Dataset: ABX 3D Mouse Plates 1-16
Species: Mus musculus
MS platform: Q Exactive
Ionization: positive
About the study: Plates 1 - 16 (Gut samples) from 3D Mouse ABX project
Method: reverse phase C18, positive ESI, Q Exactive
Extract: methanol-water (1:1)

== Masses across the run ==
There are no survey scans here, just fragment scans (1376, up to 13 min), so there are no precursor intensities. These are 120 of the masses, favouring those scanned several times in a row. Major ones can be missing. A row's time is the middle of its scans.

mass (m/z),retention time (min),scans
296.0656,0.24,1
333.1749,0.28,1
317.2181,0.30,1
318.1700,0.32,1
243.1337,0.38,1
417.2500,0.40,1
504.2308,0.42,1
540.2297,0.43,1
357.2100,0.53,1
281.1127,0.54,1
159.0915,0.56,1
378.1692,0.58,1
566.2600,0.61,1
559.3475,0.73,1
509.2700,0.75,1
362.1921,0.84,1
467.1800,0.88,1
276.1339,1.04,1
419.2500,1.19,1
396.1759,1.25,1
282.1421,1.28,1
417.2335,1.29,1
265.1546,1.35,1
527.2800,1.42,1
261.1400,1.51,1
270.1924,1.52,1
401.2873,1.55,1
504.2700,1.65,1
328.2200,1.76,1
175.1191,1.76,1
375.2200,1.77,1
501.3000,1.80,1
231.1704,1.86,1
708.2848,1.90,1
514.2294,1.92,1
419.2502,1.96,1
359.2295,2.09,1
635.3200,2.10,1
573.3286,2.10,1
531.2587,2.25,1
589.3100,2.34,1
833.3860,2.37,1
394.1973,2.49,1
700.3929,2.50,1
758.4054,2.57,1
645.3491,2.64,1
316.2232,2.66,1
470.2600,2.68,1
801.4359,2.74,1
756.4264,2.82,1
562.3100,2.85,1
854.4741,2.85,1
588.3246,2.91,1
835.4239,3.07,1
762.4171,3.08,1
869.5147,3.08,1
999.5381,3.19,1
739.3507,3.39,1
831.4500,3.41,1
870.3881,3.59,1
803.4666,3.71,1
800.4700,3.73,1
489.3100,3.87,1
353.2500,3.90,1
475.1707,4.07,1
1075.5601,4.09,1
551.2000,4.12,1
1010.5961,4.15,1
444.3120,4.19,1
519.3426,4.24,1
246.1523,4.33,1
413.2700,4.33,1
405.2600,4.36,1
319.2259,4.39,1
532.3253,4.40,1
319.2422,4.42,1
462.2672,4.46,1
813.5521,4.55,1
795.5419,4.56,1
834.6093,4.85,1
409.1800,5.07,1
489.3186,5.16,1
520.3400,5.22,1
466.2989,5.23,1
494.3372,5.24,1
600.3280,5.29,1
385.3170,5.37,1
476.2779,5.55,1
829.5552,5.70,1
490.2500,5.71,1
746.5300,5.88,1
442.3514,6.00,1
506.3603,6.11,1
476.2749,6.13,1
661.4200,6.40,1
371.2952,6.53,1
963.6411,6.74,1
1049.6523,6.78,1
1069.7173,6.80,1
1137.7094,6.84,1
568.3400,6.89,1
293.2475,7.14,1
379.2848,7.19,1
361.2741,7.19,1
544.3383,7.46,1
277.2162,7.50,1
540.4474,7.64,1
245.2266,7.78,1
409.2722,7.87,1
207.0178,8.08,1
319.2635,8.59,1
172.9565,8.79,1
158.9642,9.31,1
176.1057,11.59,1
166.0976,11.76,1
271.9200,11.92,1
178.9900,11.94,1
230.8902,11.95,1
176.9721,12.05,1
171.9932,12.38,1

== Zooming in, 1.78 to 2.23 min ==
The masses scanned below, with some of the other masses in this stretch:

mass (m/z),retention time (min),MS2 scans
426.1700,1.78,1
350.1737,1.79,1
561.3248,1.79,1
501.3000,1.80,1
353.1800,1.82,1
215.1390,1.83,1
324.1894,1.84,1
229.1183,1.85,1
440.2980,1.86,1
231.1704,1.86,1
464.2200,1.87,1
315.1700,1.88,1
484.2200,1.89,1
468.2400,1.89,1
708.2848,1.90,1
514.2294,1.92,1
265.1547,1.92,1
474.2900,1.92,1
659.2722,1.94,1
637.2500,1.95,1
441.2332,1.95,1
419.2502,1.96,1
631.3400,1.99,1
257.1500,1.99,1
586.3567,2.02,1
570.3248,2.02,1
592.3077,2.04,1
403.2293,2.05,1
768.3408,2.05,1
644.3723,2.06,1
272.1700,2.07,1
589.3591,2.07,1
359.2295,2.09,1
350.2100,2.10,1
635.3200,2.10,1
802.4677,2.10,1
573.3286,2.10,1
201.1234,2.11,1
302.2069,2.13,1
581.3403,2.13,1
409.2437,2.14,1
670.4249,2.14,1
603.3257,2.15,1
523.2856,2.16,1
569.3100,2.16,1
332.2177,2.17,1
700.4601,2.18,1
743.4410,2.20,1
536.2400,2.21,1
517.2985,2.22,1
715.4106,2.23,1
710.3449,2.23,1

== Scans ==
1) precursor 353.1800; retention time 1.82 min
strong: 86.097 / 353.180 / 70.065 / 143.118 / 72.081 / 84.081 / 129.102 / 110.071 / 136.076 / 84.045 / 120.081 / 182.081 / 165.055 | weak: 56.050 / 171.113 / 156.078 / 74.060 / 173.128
Small ions: 171.113 C8H15N2O2+, 143.118 C7H15N2O+, 136.076 C8H10NO+, 120.081 C8H10N+, 110.071 C5H8N3+, 86.097 C5H12N+, 84.081 C5H10N+, 84.045 C4H6NO+, 74.060 C3H8NO+, 72.081 C4H10N+, 70.065 C4H8N+, 56.050 C3H6N+. Commonly read as 136.076 (tyrosine immonium), 120.081 (phenylalanine immonium), 110.071 (histidine immonium), though other structures fit.

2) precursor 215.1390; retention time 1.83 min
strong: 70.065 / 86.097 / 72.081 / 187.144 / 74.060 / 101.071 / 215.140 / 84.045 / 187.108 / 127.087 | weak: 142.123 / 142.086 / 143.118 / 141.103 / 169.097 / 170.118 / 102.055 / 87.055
Likely formula C10H18N2O3 ([M+H]+, ion C10H19N2O3+). Estimated probability 0.87.
Candidates for C10H18N2O3 [M+H]+, with the chance of each:
  0.12 CC(C)CC1NC(=O)C(C(C)O)NC1=O
  0.05 3-butan-2-yl-6-(1-hydroxyethyl)piperazine-2,5-dione, CCC(C)C1NC(=O)C(C(C)O)NC1=O (in silico)
  0.83 other
Annotated peaks:
  m/z 215.140 precursor
  m/z 187.144 C9H19N2O2+
  m/z 187.108 C8H15N2O3+
  m/z 170.118 C9H16NO2+
  m/z 169.097 C8H13N2O2+
  m/z 143.118 C7H15N2O+
  m/z 142.123 C8H16NO+
  m/z 142.086 C7H12NO2+
  m/z 141.103 C7H13N2O+
  m/z 127.087 C6H11N2O+
  m/z 102.055 C4H8NO2+
  m/z 101.071 C4H9N2O+
  m/z 86.097 C5H12N+
  m/z 84.045 C4H6NO+
  m/z 74.060 C3H8NO+
  m/z 72.081 C4H10N+
  m/z 70.065 C4H8N+

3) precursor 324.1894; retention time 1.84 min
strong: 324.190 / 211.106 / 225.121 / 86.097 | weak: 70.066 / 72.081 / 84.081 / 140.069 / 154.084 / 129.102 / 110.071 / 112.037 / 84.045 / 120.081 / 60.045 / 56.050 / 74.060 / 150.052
Likely formula C14H27N3O4 ([M+Na]+, ion C14H27N3NaO4+). Estimated probability 0.89.
Annotated peaks:
  m/z 324.190 precursor
  m/z 225.121 C9H18N2NaO3+
  m/z 211.106 C8H16N2NaO3+
  m/z 154.084 C6H13NNaO2+
  m/z 150.052 C6H9NNaO2+
  m/z 140.069 C5H11NNaO2+
  m/z 120.081 C8H10N+
  m/z 112.037 C3H7NNaO2+
  m/z 110.071 C5H8N3+
  m/z 86.097 C5H12N+
  m/z 84.081 C5H10N+
  m/z 84.045 C4H6NO+
  m/z 74.060 C3H8NO+
  m/z 72.081 C4H10N+
  m/z 70.066 C4H8N+
  m/z 60.045 C2H6NO+
  m/z 56.050 C3H6N+

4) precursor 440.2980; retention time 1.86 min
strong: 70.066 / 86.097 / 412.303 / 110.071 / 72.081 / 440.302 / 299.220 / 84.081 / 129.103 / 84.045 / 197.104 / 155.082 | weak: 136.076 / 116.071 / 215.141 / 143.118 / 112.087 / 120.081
Best ion formula, uncertain: C20H38N7O4+. Another ion of the same compound would help confirm this. Estimated probability 0.66.
Annotated peaks:
  m/z 440.302 precursor
  m/z 412.303 C19H38N7O3+
  m/z 299.220 C13H27N6O2+
  m/z 197.104 C8H13N4O2+
  m/z 155.082 C7H11N2O2+
  m/z 143.118 C7H15N2O+
  m/z 136.076 C8H10NO+
  m/z 120.081 C8H10N+
  m/z 116.071 C5H10NO2+
  m/z 112.087 C5H10N3+
  m/z 110.071 C5H8N3+
  m/z 86.097 C5H12N+
  m/z 84.081 C5H10N+
  m/z 84.045 C4H6NO+
  m/z 72.081 C4H10N+
  m/z 70.066 C4H8N+

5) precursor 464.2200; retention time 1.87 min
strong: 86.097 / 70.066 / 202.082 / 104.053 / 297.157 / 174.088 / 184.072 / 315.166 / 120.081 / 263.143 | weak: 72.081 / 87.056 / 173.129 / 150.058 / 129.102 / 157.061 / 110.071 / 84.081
Likely formula C18H33N5O7S ([M+H]+, ion C18H34N5O7S+). Estimated probability 0.84. Likely class: Polypeptides.
Candidates for C18H33N5O7S [M+H]+, with the chance of each:
  0.10 CCC(C)C(NC(=O)C(CO)NC(=O)C(N)CC(N)=O)C(=O)NC(CCSC)C(=O)O (in silico)
  0.06 CSCCC(NC(=O)C(CC(C)C)NC(=O)C(CO)NC(=O)C(N)CC(N)=O)C(=O)O (in silico)
  0.84 other
Annotated peaks:
  m/z 315.166 C13H23N4O5+
  m/z 297.157 C13H21N4O4+
  m/z 263.143 C11H23N2O3S+
  m/z 202.082 C7H12N3O4+
  m/z 174.088 C6H12N3O3+
  m/z 173.129 C8H17N2O2+
  m/z 157.061 C6H9N2O3+
  m/z 150.058 C5H12NO2S+
  m/z 120.081 C8H10N+
  m/z 110.071 C5H8N3+
  m/z 104.053 C4H10NS+
  m/z 87.056 C3H7N2O+
  m/z 86.097 C5H12N+
  m/z 84.081 C5H10N+
  m/z 72.081 C4H10N+
  m/z 70.066 C4H8N+

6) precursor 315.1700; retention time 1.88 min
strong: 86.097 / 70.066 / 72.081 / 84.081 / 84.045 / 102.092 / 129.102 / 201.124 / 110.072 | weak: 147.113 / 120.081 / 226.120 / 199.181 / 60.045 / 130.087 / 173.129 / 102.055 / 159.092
Best ion formula, uncertain: C18H23N2O3+. The call may need more than this one scan. Estimated probability 0.54.
Annotated peaks:
  m/z 201.124 C9H17N2O3+
  m/z 173.129 C8H17N2O2+
  m/z 159.092 C10H11N2+
  m/z 147.113 C6H15N2O2+
  m/z 130.087 C6H12NO2+
  m/z 120.081 C8H10N+
  m/z 102.092 C5H12NO+
  m/z 102.055 C4H8NO2+
  m/z 86.097 C5H12N+
  m/z 84.081 C5H10N+
  m/z 84.045 C4H6NO+
  m/z 72.081 C4H10N+
  m/z 70.066 C4H8N+
  m/z 60.045 C2H6NO+

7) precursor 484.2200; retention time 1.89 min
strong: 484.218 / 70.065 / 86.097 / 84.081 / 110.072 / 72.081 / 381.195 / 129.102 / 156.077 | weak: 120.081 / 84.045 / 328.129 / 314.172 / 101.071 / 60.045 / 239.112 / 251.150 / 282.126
Best ion formula, uncertain: C24H30N5O6+. Another ion of the same compound would help confirm this. Estimated probability 0.75.
Annotated peaks:
  m/z 484.218 precursor
  m/z 328.129 C17H18N3O4+
  m/z 314.172 C14H24N3O5+
  m/z 156.077 C6H10N3O2+
  m/z 120.081 C8H10N+
  m/z 110.072 C5H8N3+
  m/z 101.071 C4H9N2O+
  m/z 86.097 C5H12N+
  m/z 84.081 C5H10N+
  m/z 84.045 C4H6NO+
  m/z 72.081 C4H10N+
  m/z 70.065 C4H8N+
  m/z 60.045 C2H6NO+

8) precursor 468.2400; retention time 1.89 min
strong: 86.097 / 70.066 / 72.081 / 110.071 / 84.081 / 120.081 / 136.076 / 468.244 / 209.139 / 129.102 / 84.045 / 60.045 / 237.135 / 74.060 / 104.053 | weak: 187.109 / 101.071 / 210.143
Formula candidates: C28H30N5O2+ 0.20. Small ions: 136.076 C8H10NO+, 120.081 C8H10N+, 110.071 C5H8N3+, 101.071 C4H9N2O+, 86.097 C5H12N+, 84.081 C5H10N+, 84.045 C4H6NO+, 74.060 C3H8NO+, 72.081 C4H10N+, 70.066 C4H8N+, 60.045 C2H6NO+. Commonly read as 136.076 (tyrosine immonium), 120.081 (phenylalanine immonium), 110.071 (histidine immonium), though other structures fit.

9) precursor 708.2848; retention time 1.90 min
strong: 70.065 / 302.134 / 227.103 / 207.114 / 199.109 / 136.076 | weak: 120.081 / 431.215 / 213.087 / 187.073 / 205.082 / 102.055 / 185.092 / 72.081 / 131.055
Small ions: 136.076 C8H10NO+, 120.081 C8H10N+, 102.055 C4H8NO2+, 70.065 C4H8N+. Commonly read as 136.076 (tyrosine immonium), 70.065 (proline immonium), though other structures fit.

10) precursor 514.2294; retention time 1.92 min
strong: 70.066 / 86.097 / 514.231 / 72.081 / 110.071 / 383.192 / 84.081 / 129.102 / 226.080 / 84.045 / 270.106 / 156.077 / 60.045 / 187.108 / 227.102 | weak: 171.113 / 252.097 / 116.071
Formula candidates: C25H32N5O7+ 0.12. Small ions: 156.077 C6H10N3O2+, 116.071 C5H10NO2+, 110.071 C5H8N3+, 86.097 C5H12N+, 84.081 C5H10N+, 84.045 C4H6NO+, 72.081 C4H10N+, 70.066 C4H8N+, 60.045 C2H6NO+. Commonly read as 110.071 (histidine immonium), 86.097 (leucine or isoleucine immonium), 84.081 (lysine or pipecolate immonium), though other structures fit.

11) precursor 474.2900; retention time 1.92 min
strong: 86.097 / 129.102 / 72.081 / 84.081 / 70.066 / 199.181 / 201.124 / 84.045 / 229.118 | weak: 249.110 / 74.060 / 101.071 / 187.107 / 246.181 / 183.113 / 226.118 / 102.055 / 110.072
Best ion formula, uncertain: C21H40N5O7+. Estimated probability 0.89.
Annotated peaks:
  m/z 246.181 C11H24N3O3+
  m/z 229.118 C10H17N2O4+
  m/z 226.118 C10H16N3O3+
  m/z 201.124 C9H17N2O3+
  m/z 199.181 C11H23N2O+
  m/z 187.107 C8H15N2O3+
  m/z 183.113 C9H15N2O2+
  m/z 110.072 C5H8N3+
  m/z 102.055 C4H8NO2+
  m/z 101.071 C4H9N2O+
  m/z 86.097 C5H12N+
  m/z 84.081 C5H10N+
  m/z 84.045 C4H6NO+
  m/z 74.060 C3H8NO+
  m/z 72.081 C4H10N+
  m/z 70.066 C4H8N+

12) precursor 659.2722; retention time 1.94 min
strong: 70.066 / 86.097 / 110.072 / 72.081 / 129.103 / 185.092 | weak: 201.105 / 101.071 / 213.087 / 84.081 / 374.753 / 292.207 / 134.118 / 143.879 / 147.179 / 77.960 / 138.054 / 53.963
Likely formula C27H42N6O11S ([M+H]+, ion C27H43N6O11S+). A better scan would help confirm this. Estimated probability 0.78.
Annotated peaks:
  m/z 213.087 C9H13N2O4+
  m/z 201.105 C9H17N2OS+
  m/z 185.092 C8H13N2O3+
  m/z 134.118 C6H16NO2+
  m/z 110.072 C5H8N3+
  m/z 101.071 C4H9N2O+
  m/z 86.097 C5H12N+
  m/z 84.081 C5H10N+
  m/z 72.081 C4H10N+
  m/z 70.066 C4H8N+

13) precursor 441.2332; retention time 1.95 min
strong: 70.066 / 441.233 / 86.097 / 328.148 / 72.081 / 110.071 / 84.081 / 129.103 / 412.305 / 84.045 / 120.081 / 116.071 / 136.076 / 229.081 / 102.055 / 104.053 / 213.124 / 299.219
Best ion formula, uncertain: C18H34N4NaO7+. Estimated probability 0.51.
Annotated peaks:
  m/z 441.233 precursor
  m/z 328.148 C12H23N3NaO6+
  m/z 299.219 C15H32NaO4+
  m/z 229.081 C7H14N2NaO5+
  m/z 213.124 C10H17N2O3+
  m/z 136.076 C8H10NO+
  m/z 120.081 C8H10N+
  m/z 116.071 C5H10NO2+
  m/z 110.071 C5H8N3+
  m/z 102.055 C4H8NO2+
  m/z 86.097 C5H12N+
  m/z 84.081 C5H10N+
  m/z 84.045 C4H6NO+
  m/z 72.081 C4H10N+
  m/z 70.066 C4H8N+

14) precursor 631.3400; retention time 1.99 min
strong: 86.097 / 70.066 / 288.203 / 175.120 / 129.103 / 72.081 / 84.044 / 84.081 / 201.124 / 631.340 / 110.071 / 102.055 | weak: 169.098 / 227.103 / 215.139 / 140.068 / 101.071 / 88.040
Likely formula C26H46N8O10 ([M+H]+, ion C26H47N8O10+). Estimated probability 0.87.
Annotated peaks:
  m/z 631.340 precursor
  m/z 288.203 C12H26N5O3+
  m/z 227.103 C10H15N2O4+
  m/z 215.139 C10H19N2O3+
  m/z 201.124 C9H17N2O3+
  m/z 175.120 C6H15N4O2+
  m/z 169.098 C8H13N2O2+
  m/z 110.071 C5H8N3+
  m/z 102.055 C4H8NO2+
  m/z 101.071 C4H9N2O+
  m/z 88.040 C3H6NO2+
  m/z 86.097 C5H12N+
  m/z 84.081 C5H10N+
  m/z 84.044 C4H6NO+
  m/z 72.081 C4H10N+
  m/z 70.066 C4H8N+

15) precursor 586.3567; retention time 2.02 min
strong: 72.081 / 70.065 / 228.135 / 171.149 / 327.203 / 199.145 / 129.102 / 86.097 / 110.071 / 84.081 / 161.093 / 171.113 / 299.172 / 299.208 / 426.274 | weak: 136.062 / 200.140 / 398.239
Likely formula C26H47N7O8 ([M+H]+, ion C26H48N7O8+). Estimated probability 0.70.
Annotated peaks:
  m/z 398.239 C18H32N5O5+
  m/z 299.208 C14H27N4O3+
  m/z 228.135 C10H18N3O3+
  m/z 200.140 C9H18N3O2+
  m/z 199.145 C10H19N2O2+
  m/z 171.149 C9H19N2O+
  m/z 171.113 C8H15N2O2+
  m/z 161.093 C6H13N2O3+
  m/z 136.062 C5H6N5+
  m/z 110.071 C5H8N3+
  m/z 86.097 C5H12N+
  m/z 84.081 C5H10N+
  m/z 72.081 C4H10N+
  m/z 70.065 C4H8N+

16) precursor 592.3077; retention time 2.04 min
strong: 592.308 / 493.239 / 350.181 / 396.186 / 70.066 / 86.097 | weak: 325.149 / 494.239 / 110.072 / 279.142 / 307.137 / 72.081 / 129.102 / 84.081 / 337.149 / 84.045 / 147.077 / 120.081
Best ion formula, uncertain: C25H43N7NaO8+. Estimated probability 0.59.
Annotated peaks:
  m/z 592.308 precursor
  m/z 493.239 C20H34N6NaO7+
  m/z 396.186 C15H27N5NaO6+
  m/z 337.149 C13H22N4NaO5+
  m/z 325.149 C12H22N4NaO5+
  m/z 147.077 C5H11N2O3+
  m/z 120.081 C8H10N+
  m/z 110.072 C5H8N3+
  m/z 86.097 C5H12N+
  m/z 84.081 C5H10N+
  m/z 84.045 C4H6NO+
  m/z 72.081 C4H10N+
  m/z 70.066 C4H8N+

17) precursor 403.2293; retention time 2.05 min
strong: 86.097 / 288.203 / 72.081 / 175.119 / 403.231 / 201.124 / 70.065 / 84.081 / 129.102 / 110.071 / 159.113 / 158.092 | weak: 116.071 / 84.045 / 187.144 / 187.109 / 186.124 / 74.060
Likely formula C16H30N6O6 ([M+H]+, ion C16H31N6O6+). Estimated probability 0.97. Likely class: Polypeptides.
Annotated peaks:
  m/z 403.231 precursor
  m/z 288.203 C12H26N5O3+
  m/z 201.124 C9H17N2O3+
  m/z 187.144 C9H19N2O2+
  m/z 187.109 C8H15N2O3+
  m/z 186.124 C8H16N3O2+
  m/z 175.119 C6H15N4O2+
  m/z 159.113 C7H15N2O2+
  m/z 158.092 C6H12N3O2+
  m/z 116.071 C5H10NO2+
  m/z 110.071 C5H8N3+
  m/z 86.097 C5H12N+
  m/z 84.081 C5H10N+
  m/z 84.045 C4H6NO+
  m/z 74.060 C3H8NO+
  m/z 72.081 C4H10N+
  m/z 70.065 C4H8N+

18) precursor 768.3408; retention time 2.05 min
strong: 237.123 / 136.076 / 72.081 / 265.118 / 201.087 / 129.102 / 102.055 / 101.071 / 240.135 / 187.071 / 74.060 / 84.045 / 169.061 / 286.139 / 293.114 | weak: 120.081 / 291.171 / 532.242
Likely formula C33H49N7O14 ([M+H]+, ion C33H50N7O14+). Estimated probability 0.88. Likely class: Polypeptides.
Candidates for C33H49N7O14 [M+H]+, with the chance of each:
  0.17 CC(NC(=O)C(CCC(=O)O)NC(=O)C(NC(=O)CNC(=O)C(CCC(=O)O)NC(=O)C(Cc1ccc(O)cc1)NC(=O)C(N)C(C)O)C(C)C)C(=O)O (in silico)
  0.83 other
Annotated peaks:
  m/z 293.114 C14H17N2O5+
  m/z 291.171 C16H23N2O3+
  m/z 265.118 C13H17N2O4+
  m/z 240.135 C11H18N3O3+
  m/z 237.123 C12H17N2O3+
  m/z 201.087 C8H13N2O4+
  m/z 187.071 C7H11N2O4+
  m/z 169.061 C7H9N2O3+
  m/z 136.076 C8H10NO+
  m/z 120.081 C8H10N+
  m/z 102.055 C4H8NO2+
  m/z 101.071 C4H9N2O+
  m/z 84.045 C4H6NO+
  m/z 74.060 C3H8NO+
  m/z 72.081 C4H10N+

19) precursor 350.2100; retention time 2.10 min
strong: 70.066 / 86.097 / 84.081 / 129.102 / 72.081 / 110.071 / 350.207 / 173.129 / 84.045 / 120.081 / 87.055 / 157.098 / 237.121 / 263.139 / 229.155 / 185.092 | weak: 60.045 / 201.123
Formula candidates: C16H33NO5P+ 0.09. Small ions: 173.129 C8H17N2O2+, 157.098 C7H13N2O2+, 120.081 C8H10N+, 110.071 C5H8N3+, 87.055 C3H7N2O+, 86.097 C5H12N+, 84.081 C5H10N+, 84.045 C4H6NO+, 72.081 C4H10N+, 70.066 C4H8N+, 60.045 C2H6NO+. Commonly read as 120.081 (phenylalanine immonium), 110.071 (histidine immonium), 86.097 (leucine or isoleucine immonium), though other structures fit.

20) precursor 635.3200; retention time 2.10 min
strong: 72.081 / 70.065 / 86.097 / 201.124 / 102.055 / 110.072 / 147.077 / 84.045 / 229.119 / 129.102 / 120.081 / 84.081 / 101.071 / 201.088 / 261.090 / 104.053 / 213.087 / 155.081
Small ions: 147.077 C5H11N2O3+, 120.081 C8H10N+, 110.072 C5H8N3+, 102.055 C4H8NO2+, 101.071 C4H9N2O+, 86.097 C5H12N+, 84.081 C5H10N+, 84.045 C4H6NO+, 72.081 C4H10N+, 70.065 C4H8N+. Commonly read as 120.081 (phenylalanine immonium), 110.072 (histidine immonium), 86.097 (leucine or isoleucine immonium), though other structures fit.

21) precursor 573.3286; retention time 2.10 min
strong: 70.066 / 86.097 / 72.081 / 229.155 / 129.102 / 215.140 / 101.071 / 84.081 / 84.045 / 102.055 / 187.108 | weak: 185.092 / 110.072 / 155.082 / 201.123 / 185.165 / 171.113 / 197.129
Formula candidates: C30H45N4O7+ 0.16. Small ions: 171.113 C8H15N2O2+, 155.082 C7H11N2O2+, 110.072 C5H8N3+, 102.055 C4H8NO2+, 101.071 C4H9N2O+, 86.097 C5H12N+, 84.081 C5H10N+, 84.045 C4H6NO+, 72.081 C4H10N+, 70.066 C4H8N+. Commonly read as 86.097 (leucine or isoleucine immonium), 84.081 (lysine or pipecolate immonium), 84.045 (glutamate or glutamine fragment), though other structures fit.

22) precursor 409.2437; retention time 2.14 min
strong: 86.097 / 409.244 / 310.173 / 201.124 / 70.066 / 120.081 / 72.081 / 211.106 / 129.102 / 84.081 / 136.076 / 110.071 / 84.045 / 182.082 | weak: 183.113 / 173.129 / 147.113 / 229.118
Small ions: 173.129 C8H17N2O2+, 147.113 C6H15N2O2+, 136.076 C8H10NO+, 120.081 C8H10N+, 110.071 C5H8N3+, 86.097 C5H12N+, 84.081 C5H10N+, 84.045 C4H6NO+, 72.081 C4H10N+, 70.066 C4H8N+. Commonly read as 136.076 (tyrosine immonium), 120.081 (phenylalanine immonium), 110.071 (histidine immonium), though other structures fit.

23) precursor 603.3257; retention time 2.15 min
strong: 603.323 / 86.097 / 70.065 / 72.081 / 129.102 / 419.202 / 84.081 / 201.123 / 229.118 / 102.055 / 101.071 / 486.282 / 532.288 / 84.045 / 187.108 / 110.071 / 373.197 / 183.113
Likely formula C26H44N8O7 ([M+Na]+, ion C26H44N8NaO7+). Estimated probability 0.81. Likely class: Polypeptides. Another ion of the same compound would help confirm this.
Annotated peaks:
  m/z 603.323 precursor
  m/z 201.123 C9H17N2O3+
  m/z 187.108 C8H15N2O3+
  m/z 183.113 C9H15N2O2+
  m/z 110.071 C5H8N3+
  m/z 102.055 C4H8NO2+
  m/z 101.071 C4H9N2O+
  m/z 86.097 C5H12N+
  m/z 84.081 C5H10N+
  m/z 84.045 C4H6NO+
  m/z 72.081 C4H10N+
  m/z 70.065 C4H8N+

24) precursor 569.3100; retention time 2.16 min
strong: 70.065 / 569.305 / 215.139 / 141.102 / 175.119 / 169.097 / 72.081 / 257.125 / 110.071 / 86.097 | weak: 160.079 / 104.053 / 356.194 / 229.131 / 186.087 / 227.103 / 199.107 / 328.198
Formula candidates: C28H46ClN4O6+ 0.11. Small ions: 169.097 C8H13N2O2+, 141.102 C7H13N2O+, 110.071 C5H8N3+, 86.097 C5H12N+, 72.081 C4H10N+, 70.065 C4H8N+. Commonly read as 70.065 (proline immonium), though other structures fit.

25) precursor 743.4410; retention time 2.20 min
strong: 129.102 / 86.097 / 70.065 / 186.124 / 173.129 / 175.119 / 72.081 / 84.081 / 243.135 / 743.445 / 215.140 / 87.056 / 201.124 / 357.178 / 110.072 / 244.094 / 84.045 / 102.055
Small ions: 173.129 C8H17N2O2+, 110.072 C5H8N3+, 102.055 C4H8NO2+, 87.056 C3H7N2O+, 86.097 C5H12N+, 84.081 C5H10N+, 84.045 C4H6NO+, 72.081 C4H10N+, 70.065 C4H8N+. Commonly read as 86.097 (leucine or isoleucine immonium), 84.081 (lysine or pipecolate immonium), 70.065 (proline immonium), though other structures fit.

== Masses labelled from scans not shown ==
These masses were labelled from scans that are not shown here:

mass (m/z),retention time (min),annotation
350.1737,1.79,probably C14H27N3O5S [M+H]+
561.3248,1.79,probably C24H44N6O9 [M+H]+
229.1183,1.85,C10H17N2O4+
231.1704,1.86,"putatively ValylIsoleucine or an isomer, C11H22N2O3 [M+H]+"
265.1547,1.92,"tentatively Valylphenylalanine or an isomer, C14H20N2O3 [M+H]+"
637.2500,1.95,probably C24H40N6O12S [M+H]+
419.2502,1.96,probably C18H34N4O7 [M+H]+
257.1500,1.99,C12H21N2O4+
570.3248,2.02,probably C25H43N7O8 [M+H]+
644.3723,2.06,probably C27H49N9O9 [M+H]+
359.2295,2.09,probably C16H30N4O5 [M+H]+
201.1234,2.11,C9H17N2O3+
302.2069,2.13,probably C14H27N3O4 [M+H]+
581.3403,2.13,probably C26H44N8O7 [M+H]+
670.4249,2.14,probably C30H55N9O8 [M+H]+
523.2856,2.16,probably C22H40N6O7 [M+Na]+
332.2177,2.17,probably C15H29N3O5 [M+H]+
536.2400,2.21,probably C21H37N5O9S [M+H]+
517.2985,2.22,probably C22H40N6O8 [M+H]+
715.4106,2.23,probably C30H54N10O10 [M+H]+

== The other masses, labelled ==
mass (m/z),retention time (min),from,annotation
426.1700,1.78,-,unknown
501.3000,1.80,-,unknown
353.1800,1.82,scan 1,unknown
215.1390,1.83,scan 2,probably C10H18N2O3 [M+H]+
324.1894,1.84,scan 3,probably C14H27N3O4 [M+Na]+
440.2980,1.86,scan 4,tentatively C20H38N7O4+
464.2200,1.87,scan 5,probably C18H33N5O7S [M+H]+
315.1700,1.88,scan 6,tentatively C18H23N2O3+
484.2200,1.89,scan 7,tentatively C24H30N5O6+
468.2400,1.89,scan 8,unknown
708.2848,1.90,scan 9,unknown
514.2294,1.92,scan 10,unknown
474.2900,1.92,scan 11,tentatively C21H40N5O7+
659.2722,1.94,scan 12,probably C27H42N6O11S [M+H]+
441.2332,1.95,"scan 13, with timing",probably [M+Na]+ of the molecule that gives 419.2502 (C18H34N4O7)
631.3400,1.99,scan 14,probably C26H46N8O10 [M+H]+
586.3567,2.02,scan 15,probably C26H47N7O8 [M+H]+
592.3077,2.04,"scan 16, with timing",probably [M+Na]+ of the molecule that gives 570.3248 (C25H43N7O8)
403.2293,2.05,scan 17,probably C16H30N6O6 [M+H]+
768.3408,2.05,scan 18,probably C33H49N7O14 [M+H]+
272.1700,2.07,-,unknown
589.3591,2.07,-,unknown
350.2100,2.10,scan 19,unknown
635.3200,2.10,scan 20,unknown
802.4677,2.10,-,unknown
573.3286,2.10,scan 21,unknown
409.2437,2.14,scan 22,unknown
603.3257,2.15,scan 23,probably C26H44N8O7 [M+Na]+
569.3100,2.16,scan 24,unknown
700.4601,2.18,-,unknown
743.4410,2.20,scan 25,unknown
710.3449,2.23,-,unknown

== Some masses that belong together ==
- At 1.96 min, 2 masses probably come from one molecule, C18H34N4O7: 419.2502 [M+H]+ and 441.2332 [M+Na]+.
- At 2.02 min, 2 masses probably come from one molecule, C25H43N7O8: 570.3248 [M+H]+ and 592.3077 [M+Na]+.